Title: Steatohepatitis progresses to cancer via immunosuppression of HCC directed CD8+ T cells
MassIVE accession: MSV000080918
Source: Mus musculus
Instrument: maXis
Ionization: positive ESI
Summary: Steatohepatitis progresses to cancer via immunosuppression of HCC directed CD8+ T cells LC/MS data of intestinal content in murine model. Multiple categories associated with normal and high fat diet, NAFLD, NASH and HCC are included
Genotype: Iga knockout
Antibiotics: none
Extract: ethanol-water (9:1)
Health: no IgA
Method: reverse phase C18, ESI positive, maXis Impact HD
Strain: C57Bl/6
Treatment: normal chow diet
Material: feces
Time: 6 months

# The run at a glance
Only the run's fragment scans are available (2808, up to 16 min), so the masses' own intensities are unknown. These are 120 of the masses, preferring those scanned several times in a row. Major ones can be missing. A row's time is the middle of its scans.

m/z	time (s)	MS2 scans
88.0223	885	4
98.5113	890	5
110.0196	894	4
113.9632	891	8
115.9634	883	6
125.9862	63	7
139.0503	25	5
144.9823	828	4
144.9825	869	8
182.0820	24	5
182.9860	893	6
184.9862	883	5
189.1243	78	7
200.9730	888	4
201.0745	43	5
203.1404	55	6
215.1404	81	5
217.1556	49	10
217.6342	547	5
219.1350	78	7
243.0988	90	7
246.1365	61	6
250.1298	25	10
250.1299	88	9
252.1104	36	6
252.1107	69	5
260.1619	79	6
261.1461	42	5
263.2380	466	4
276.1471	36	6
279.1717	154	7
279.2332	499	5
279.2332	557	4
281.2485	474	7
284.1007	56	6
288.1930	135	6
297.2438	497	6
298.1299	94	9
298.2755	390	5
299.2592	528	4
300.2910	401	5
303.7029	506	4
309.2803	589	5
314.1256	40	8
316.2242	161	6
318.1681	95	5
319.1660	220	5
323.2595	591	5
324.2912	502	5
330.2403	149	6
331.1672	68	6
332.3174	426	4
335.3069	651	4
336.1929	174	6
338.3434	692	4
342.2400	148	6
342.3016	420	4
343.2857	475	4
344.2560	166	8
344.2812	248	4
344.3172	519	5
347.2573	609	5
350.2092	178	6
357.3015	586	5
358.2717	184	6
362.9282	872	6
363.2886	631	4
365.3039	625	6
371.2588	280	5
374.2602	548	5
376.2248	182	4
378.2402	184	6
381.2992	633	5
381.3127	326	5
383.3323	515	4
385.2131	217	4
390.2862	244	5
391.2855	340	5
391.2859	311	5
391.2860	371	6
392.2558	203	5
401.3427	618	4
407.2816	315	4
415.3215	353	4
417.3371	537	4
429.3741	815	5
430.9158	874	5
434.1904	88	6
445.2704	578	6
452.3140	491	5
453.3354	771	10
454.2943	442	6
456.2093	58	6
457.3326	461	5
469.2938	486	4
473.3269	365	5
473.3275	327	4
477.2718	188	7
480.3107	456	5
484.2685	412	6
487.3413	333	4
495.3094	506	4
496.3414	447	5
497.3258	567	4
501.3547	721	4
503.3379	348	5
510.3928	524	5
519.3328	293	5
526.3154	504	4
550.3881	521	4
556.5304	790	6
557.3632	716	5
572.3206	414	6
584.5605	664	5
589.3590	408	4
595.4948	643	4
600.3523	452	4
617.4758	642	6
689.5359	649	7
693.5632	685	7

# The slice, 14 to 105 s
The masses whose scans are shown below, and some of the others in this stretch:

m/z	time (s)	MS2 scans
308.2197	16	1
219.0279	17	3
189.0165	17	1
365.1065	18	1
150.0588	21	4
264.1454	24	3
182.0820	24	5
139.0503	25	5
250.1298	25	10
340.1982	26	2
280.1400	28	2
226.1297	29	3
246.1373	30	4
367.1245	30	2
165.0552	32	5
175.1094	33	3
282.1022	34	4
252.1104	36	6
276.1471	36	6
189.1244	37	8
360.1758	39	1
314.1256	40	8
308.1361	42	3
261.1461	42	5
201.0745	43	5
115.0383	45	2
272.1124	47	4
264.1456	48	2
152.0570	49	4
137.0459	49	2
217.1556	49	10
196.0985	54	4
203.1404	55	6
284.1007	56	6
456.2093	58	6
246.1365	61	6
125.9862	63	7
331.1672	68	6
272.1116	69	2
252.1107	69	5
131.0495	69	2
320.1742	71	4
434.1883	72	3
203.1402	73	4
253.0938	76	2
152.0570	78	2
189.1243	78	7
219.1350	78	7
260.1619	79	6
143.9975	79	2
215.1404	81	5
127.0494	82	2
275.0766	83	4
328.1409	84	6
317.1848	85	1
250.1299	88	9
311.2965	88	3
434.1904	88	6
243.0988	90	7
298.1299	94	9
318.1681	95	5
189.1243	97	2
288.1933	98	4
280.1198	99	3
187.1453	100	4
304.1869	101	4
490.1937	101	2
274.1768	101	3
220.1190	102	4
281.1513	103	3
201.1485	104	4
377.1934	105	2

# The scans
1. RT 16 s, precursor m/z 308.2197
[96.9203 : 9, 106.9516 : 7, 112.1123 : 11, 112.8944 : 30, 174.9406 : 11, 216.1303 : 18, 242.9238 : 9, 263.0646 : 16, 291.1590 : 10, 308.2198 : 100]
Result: Fragments with one fitting formula: 112.1123 C7H14N+.

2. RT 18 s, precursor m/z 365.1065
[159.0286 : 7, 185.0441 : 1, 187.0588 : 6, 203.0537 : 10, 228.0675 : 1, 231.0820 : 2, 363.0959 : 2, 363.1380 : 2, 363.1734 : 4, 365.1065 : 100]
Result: Ion C12H22NaO11+, likely [M+Na]+ of C12H22O11; structure open. Confidence 0.71. Class: Organooxygen compounds.
Peak assignments: 365.1065: C12H22NaO11+ precursor | 203.0537: C6H12NaO6+ | 187.0588: C6H12NaO5+ | 185.0441: C8H9O5+ | 159.0286: C6H7O5+

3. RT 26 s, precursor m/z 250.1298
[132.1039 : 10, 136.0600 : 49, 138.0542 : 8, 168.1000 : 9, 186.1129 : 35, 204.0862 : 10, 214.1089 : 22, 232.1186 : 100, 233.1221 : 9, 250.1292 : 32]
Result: Ion C10H20NO6+, likely [M+H]+ of C10H19NO6; structure open. Confidence 0.93.
Peak assignments: 250.1292: C10H20NO6+ precursor | 232.1186: C10H18NO5+ | 214.1089: C10H16NO4+ | 204.0862: C8H14NO5+ | 186.1129: C9H16NO3+ | 138.0542: C7H8NO2+ | 136.0600: C4H10NO4+
Possible structures for C10H19NO6 [M+H]+ (probability): CC(C)C(NCC(=O)C(O)C(O)CO)C(=O)O, p=0.23 | O=C(O)C1CCCN1CC(O)C(O)C(O)CO, p=0.09 | Conagenin, CC(O)C(C)C(O)C(=O)NC(C)(CO)C(=O)O, p=0.04 | other, p=0.64

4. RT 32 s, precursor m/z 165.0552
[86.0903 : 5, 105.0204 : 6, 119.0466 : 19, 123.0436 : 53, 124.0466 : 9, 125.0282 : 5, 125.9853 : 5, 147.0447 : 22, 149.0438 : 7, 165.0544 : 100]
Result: Ion formula C9H9O3+; adduct and structure open. Confidence 1.00.
Peak assignments: 165.0544: C9H9O3+ precursor | 147.0447: C9H7O2+ | 123.0436: C7H7O2+

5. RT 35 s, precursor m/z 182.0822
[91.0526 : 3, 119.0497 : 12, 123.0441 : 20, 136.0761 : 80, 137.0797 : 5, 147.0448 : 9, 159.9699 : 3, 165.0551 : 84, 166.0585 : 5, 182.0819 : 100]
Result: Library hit: Tyrosine; C9H11NO3; [M+H]+; NC(Cc1ccc(O)cc1)C(=O)O. Compound class: Carboxylic acids and derivatives.
Peak assignments: 182.0819: C9H12NO3+ precursor | 165.0551: C9H9O3+ | 147.0448: C9H7O2+ | 136.0761: C8H10NO+ | 123.0441: C7H7O2+ | 119.0497: C8H7O+

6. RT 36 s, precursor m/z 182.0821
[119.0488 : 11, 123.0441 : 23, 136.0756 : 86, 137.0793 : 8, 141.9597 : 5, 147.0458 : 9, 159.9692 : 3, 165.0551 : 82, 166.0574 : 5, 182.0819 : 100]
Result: [M+H]+ of Tyrosine (C9H11NO3); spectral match. NC(Cc1ccc(O)cc1)C(=O)O. (Organic acids and derivatives > Carboxylic acids and derivatives).
Peak assignments: 182.0819: C9H12NO3+ precursor | 165.0551: C9H9O3+ | 136.0756: C8H10NO+ | 123.0441: C7H7O2+ | 119.0488: C8H7O+

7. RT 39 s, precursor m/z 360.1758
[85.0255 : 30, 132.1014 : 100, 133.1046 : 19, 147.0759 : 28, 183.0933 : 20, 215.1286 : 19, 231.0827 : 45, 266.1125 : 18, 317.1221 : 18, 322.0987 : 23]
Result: Fragments with one fitting formula: 147.0759 C5H11N2O3+.

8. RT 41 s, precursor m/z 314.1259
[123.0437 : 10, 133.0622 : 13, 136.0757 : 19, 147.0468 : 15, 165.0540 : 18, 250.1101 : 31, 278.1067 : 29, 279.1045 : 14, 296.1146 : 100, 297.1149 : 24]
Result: Tentative composition C15H16N5O3+. Confidence 0.57.
Peak assignments: 296.1146: C15H14N5O2+ | 250.1101: C14H12N5+ | 165.0540: C9H9O3+ | 136.0757: C8H10NO+ | 123.0437: C7H7O2+

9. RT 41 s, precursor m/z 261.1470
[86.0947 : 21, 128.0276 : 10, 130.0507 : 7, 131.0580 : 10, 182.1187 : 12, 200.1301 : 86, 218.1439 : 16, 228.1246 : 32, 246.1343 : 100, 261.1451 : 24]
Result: Fragments with one fitting formula: 130.0507 C5H8NO3+.

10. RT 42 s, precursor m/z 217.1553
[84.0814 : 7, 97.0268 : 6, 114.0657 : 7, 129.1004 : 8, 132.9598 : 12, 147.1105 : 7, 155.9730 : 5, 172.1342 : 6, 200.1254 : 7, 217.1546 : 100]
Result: Ion formula C10H21N2O3+; adduct and structure open. A better scan would help confirm this.

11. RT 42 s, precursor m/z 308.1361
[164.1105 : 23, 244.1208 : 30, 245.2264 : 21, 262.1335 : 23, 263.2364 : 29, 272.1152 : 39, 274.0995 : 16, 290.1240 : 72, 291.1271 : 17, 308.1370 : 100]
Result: Mass differences fit H2O to 290.1240, 2 H2O to 272.1152.

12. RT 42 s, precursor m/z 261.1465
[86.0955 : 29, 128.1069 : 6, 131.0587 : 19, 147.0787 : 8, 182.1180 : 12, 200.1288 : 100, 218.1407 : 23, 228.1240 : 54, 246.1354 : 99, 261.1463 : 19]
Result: Ion formula C11H21N2O5+; adduct and structure open. A better scan would help confirm this.

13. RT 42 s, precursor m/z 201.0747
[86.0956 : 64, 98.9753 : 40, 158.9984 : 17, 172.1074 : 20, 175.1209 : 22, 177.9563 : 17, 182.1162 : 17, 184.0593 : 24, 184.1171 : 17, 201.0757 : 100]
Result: Unassigned.

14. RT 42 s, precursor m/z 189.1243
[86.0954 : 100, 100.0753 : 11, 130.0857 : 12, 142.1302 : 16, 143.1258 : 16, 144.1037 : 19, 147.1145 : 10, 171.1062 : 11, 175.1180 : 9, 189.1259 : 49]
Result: Ion C8H17N2O3+, likely [M+H]+ of C8H16N2O3; structure open.

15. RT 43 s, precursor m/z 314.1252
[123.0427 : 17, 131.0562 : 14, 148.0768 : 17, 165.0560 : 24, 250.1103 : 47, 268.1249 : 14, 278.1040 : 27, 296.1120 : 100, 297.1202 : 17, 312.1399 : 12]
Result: Tentative composition C14H20NO7+. A better scan would help confirm this. Confidence 0.86.
Peak assignments: 297.1202: C14H19NO6+• | 296.1120: C14H18NO6+ | 278.1040: C14H16NO5+ | 148.0768: C9H10NO+

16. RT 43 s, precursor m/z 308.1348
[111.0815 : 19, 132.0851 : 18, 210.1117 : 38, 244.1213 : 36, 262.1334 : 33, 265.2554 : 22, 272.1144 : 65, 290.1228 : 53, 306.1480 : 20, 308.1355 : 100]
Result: Tentative composition C12H22NO8+.

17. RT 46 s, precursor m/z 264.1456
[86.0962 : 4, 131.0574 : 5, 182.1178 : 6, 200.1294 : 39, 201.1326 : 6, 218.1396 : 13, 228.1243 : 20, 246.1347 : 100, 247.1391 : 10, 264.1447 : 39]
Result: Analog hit: a known compound | CC(C)CC(NC(C=O)C(O)C(O)C(O)CO)C(=O)O | [M+H]+ | delta -30.0106 | -CH2O. That gives C11H21NO6 ([M+H]+). The formula is firmer than the structure.
Peak assignments: 264.1447: C11H22NO6+ precursor | 246.1347: C11H20NO5+ | 228.1243: C11H18NO4+ | 218.1396: C10H20NO4+ | 200.1294: C10H18NO3+ | 182.1178: C10H16NO2+ | 86.0962: C5H12N+

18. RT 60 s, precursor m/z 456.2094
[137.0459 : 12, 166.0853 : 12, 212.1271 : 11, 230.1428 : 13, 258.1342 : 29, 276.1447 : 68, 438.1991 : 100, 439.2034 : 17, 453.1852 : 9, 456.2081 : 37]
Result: Ion C21H24F2N9O+; neutral C21H23F2N9O, RDBE 14; structure open.
Peak assignments: 456.2081: C21H24F2N9O+ precursor | 438.1991: C21H22F2N9+ | 230.1428: C9H17FN5O+ | 137.0459: C5H5N4O+

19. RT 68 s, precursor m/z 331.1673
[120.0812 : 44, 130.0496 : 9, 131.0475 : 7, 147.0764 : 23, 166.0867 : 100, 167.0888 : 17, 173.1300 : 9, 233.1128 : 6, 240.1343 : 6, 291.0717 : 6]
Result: Ion formula C18H23N2O4+; adduct and structure open. Confidence 0.92. Class: Carboxylic acids and derivatives.
Peak assignments: 166.0867: C9H12NO2+ | 147.0764: C5H11N2O3+ | 130.0496: C5H8NO3+ | 120.0812: C8H10N+

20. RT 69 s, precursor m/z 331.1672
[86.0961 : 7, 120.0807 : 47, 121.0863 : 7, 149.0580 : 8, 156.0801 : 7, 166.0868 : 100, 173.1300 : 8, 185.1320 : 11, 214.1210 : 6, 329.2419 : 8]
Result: Ion formula C18H23N2O4+; adduct and structure open. Confidence 0.95. Class: Carboxylic acids and derivatives.
Peak assignments: 185.1320: C14H17+ | 166.0868: C9H12NO2+ | 156.0801: C11H10N+ | 120.0807: C8H10N+ | 86.0961: C5H12N+

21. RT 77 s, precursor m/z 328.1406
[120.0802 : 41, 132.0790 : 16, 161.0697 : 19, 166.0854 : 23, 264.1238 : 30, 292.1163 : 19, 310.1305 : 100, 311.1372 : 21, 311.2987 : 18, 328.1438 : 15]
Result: Ion C15H22NO7+, likely [M+H]+ of C15H21NO7; structure open. Confidence 0.94. Class: Carboxylic acids and derivatives.
Peak assignments: 311.1372: C15H21NO6+• | 310.1305: C15H20NO6+ | 264.1238: C14H18NO4+ | 120.0802: C8H10N+

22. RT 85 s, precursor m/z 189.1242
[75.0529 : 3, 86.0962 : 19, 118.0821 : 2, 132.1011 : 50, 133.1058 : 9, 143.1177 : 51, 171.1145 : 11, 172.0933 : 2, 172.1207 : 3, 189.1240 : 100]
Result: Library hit: Gly-Leu; C8H16N2O3; [M+H]+; CC(C)CC(NC(=O)CN)C(=O)O. A positional isomer or stereoisomer could give the same spectrum. Compound class: Organic acids and derivatives > Carboxylic acids and derivatives.
Peak assignments: 189.1240: C8H17N2O3+ precursor | 143.1177: C7H15N2O+ | 86.0962: C5H12N+

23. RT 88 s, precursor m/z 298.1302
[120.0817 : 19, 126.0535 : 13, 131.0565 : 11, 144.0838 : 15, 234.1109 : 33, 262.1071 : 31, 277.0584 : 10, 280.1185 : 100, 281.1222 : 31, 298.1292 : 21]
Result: Ion formula C14H20NO6+; adduct and structure open. Confidence 0.91.
Peak assignments: 298.1292: C14H20NO6+ precursor | 280.1185: C14H18NO5+ | 262.1071: C14H16NO4+ | 120.0817: C8H10N+

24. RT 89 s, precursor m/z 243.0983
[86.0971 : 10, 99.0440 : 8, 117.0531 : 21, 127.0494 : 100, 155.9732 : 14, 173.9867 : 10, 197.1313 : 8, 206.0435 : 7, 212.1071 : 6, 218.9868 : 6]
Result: Ion formula C10H15N2O5+; adduct and structure open. Confidence 0.98.
Peak assignments: 127.0494: C5H7N2O2+ | 99.0440: C5H7O2+ | 86.0971: C5H12N+
Possible structures for C10H14N2O5 [M+H]+ (probability): Thymidine, Cc1cn(C2CC(O)C(CO)O2)c(=O)[nH]c1=O, p=0.35 | Cc1cn(C2OCC(O)C2CO)c(=O)nc1O, p=0.06 | other, p=0.59

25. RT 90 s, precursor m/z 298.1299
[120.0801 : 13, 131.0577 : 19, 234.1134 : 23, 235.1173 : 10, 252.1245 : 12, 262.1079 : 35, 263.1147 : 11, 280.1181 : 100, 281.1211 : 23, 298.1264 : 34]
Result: Ion formula C14H20NO6+; adduct and structure open. Confidence 0.99.
Peak assignments: 298.1264: C14H20NO6+ precursor | 280.1181: C14H18NO5+ | 263.1147: C14H17NO4+• | 262.1079: C14H16NO4+ | 252.1245: C13H18NO4+ | 234.1134: C13H16NO3+ | 120.0801: C8H10N+

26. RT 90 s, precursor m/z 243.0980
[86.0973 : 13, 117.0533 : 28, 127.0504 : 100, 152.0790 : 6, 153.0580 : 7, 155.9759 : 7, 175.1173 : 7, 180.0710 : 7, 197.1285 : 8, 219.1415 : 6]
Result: Ion formula C10H15N2O5+; adduct and structure open. Confidence 0.98.
Peak assignments: 127.0504: C5H7N2O2+ | 86.0973: C5H12N+
Possible structures for C10H14N2O5 [M+H]+ (probability): Thymidine, Cc1cn(C2CC(O)C(CO)O2)c(=O)[nH]c1=O, p=0.26 | Cc1cn(C2OCC(O)C2CO)c(=O)nc1O, p=0.05 | other, p=0.69

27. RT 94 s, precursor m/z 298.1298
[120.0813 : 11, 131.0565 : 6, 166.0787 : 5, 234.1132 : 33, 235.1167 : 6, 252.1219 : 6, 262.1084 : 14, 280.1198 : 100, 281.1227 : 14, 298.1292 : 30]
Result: Ion C14H20NO6+, likely [M+H]+ of C14H19NO6; structure open. Confidence 0.94. Class: Carboxylic acids and derivatives.
Peak assignments: 298.1292: C14H20NO6+ precursor | 280.1198: C14H18NO5+ | 262.1084: C14H16NO4+ | 234.1132: C13H16NO3+ | 120.0813: C8H10N+
Possible structures for C14H19NO6 [M+H]+ (probability): O=C(O)C(Cc1ccccc1)NCC1(O)OCC(O)C1O, p=0.24 | O=C(O)C(Cc1ccccc1)NCC(=O)C(O)C(O)CO, p=0.19 | other, p=0.57

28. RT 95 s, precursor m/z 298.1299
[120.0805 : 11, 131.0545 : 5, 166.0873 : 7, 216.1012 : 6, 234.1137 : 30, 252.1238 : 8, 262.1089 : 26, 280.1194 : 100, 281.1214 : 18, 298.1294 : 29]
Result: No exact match. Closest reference: a known compound, O=CC(NC(Cc1ccccc1)C(=O)O)C(O)C(O)C(O)CO ([M+H]+ 328.1391), shifted by -30.0106 (-CH2O). Formula C14H19NO6, [M+H]+. The formula is firmer than the structure.
Peak assignments: 298.1294: C14H20NO6+ precursor | 280.1194: C14H18NO5+ | 262.1089: C14H16NO4+ | 252.1238: C13H18NO4+ | 234.1137: C13H16NO3+ | 216.1012: C13H14NO2+ | 166.0873: C9H12NO2+ | 120.0805: C8H10N+

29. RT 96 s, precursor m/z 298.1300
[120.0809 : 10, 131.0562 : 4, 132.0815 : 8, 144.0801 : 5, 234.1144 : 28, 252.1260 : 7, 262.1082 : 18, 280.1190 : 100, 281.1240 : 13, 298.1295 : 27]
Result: Ion C14H20NO6+, likely [M+H]+ of C14H19NO6; structure open. Confidence 0.95. Class: Carboxylic acids and derivatives.
Peak assignments: 298.1295: C14H20NO6+ precursor | 280.1190: C14H18NO5+ | 262.1082: C14H16NO4+ | 144.0801: C10H10N+ | 132.0815: C9H10N+ | 120.0809: C8H10N+
Possible structures for C14H19NO6 [M+H]+ (probability): O=C(O)C(Cc1ccccc1)NCC1(O)OCC(O)C1O, p=0.24 | O=C(O)C(Cc1ccccc1)NCC(=O)C(O)C(O)CO, p=0.19 | other, p=0.57

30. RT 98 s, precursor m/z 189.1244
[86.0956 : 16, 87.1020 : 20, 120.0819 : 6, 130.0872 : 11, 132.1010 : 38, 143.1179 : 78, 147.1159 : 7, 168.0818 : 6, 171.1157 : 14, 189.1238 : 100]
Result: Ion C8H17N2O3+, likely [M+H]+ of C8H16N2O3; structure open. Confidence 0.97. Class: Carboxylic acids and derivatives.
Peak assignments: 189.1238: C8H17N2O3+ precursor | 143.1179: C7H15N2O+ | 130.0872: C6H12NO2+ | 86.0956: C5H12N+
Possible structures for C8H16N2O3 [M+H]+ (probability): Gly-Leu, CC(C)CC(NC(=O)CN)C(=O)O, p=0.26 | Gly-Ile, CCC(C)C(NC(=O)CN)C(=O)O, p=0.09 | other, p=0.65

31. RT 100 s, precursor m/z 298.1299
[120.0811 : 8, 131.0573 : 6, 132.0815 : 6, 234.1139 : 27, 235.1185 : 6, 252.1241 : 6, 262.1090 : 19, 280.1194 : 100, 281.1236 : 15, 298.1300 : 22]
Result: Ion C14H20NO6+, likely [M+H]+ of C14H19NO6; structure open. Confidence 0.95. Class: Carboxylic acids and derivatives.
Peak assignments: 298.1300: C14H20NO6+ precursor | 280.1194: C14H18NO5+ | 262.1090: C14H16NO4+ | 252.1241: C13H18NO4+ | 234.1139: C13H16NO3+ | 132.0815: C9H10N+ | 120.0811: C8H10N+
Possible structures for C14H19NO6 [M+H]+ (probability): O=C(O)C(Cc1ccccc1)NCC1(O)OCC(O)C1O, p=0.24 | O=C(O)C(Cc1ccccc1)NCC(=O)C(O)C(O)CO, p=0.19 | other, p=0.57

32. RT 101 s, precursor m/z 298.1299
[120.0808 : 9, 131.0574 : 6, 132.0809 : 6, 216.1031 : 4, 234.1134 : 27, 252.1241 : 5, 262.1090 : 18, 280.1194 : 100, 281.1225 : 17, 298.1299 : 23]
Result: Ion C14H20NO6+, likely [M+H]+ of C14H19NO6; structure open. Confidence 0.95. Class: Carboxylic acids and derivatives.
Peak assignments: 298.1299: C14H20NO6+ precursor | 280.1194: C14H18NO5+ | 262.1090: C14H16NO4+ | 252.1241: C13H18NO4+ | 234.1134: C13H16NO3+ | 132.0809: C9H10N+ | 120.0808: C8H10N+
Possible structures for C14H19NO6 [M+H]+ (probability): O=C(O)C(Cc1ccccc1)NCC1(O)OCC(O)C1O, p=0.24 | O=C(O)C(Cc1ccccc1)NCC(=O)C(O)C(O)CO, p=0.19 | other, p=0.57

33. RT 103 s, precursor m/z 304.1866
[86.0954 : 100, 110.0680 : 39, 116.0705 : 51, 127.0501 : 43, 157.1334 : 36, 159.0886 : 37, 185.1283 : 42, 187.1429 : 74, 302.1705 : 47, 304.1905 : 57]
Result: Fragments with one fitting formula: 127.0501 C5H7N2O2+, 116.0705 C5H10NO2+.

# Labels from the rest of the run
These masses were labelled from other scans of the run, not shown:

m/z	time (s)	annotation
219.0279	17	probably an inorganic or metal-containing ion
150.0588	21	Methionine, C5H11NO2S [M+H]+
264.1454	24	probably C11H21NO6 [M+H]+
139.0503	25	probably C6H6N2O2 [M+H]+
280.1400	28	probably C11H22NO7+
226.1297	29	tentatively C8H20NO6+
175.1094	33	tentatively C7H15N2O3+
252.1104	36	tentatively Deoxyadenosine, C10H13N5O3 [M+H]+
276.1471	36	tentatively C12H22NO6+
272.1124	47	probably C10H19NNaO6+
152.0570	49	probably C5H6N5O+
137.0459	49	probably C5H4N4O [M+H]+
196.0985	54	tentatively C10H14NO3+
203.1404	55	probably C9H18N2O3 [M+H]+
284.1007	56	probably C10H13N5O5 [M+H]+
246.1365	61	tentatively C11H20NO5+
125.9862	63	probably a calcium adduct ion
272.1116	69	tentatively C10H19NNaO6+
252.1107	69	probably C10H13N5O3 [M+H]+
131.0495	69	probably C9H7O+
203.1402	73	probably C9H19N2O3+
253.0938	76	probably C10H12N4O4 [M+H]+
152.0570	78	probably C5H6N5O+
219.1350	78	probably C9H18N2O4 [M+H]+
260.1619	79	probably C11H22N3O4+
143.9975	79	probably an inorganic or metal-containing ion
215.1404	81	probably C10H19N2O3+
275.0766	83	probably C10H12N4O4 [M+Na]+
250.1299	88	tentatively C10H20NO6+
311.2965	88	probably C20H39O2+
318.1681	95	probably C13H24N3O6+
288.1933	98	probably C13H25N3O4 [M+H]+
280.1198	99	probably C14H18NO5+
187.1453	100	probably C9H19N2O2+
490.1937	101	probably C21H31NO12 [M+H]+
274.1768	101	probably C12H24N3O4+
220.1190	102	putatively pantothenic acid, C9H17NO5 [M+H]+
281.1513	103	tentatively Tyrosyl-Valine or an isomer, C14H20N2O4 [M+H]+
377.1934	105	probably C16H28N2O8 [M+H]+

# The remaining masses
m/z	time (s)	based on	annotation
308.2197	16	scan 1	unassigned
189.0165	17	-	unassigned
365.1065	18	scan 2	probably C12H22O11 [M+Na]+
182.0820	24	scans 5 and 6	putatively Tyrosine, C9H11NO3 [M+H]+
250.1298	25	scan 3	probably C10H19NO6 [M+H]+
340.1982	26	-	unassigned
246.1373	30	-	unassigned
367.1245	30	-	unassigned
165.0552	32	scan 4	C9H9O3+
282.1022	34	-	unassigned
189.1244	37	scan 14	probably C8H16N2O3 [M+H]+
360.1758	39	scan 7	unassigned
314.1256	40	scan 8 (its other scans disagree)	tentatively C15H16N5O3+
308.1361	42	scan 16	tentatively C12H22NO8+
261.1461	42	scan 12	probably C11H21N2O5+
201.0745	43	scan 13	unassigned
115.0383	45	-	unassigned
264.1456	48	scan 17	probably C11H21NO6 [M+H]+
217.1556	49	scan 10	probably C10H21N2O3+
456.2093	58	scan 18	C21H24F2N9O+
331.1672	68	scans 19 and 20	C18H23N2O4+
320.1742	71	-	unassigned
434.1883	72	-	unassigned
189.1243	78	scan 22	putatively Gly-Leu or an isomer, C8H16N2O3 [M+H]+
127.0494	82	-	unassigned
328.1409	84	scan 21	probably C15H21NO7 [M+H]+
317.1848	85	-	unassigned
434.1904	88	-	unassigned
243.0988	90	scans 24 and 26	C10H15N2O5+
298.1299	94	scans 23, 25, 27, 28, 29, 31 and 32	probably C14H19NO6 [M+H]+
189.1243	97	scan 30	probably C8H16N2O3 [M+H]+
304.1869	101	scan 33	unassigned
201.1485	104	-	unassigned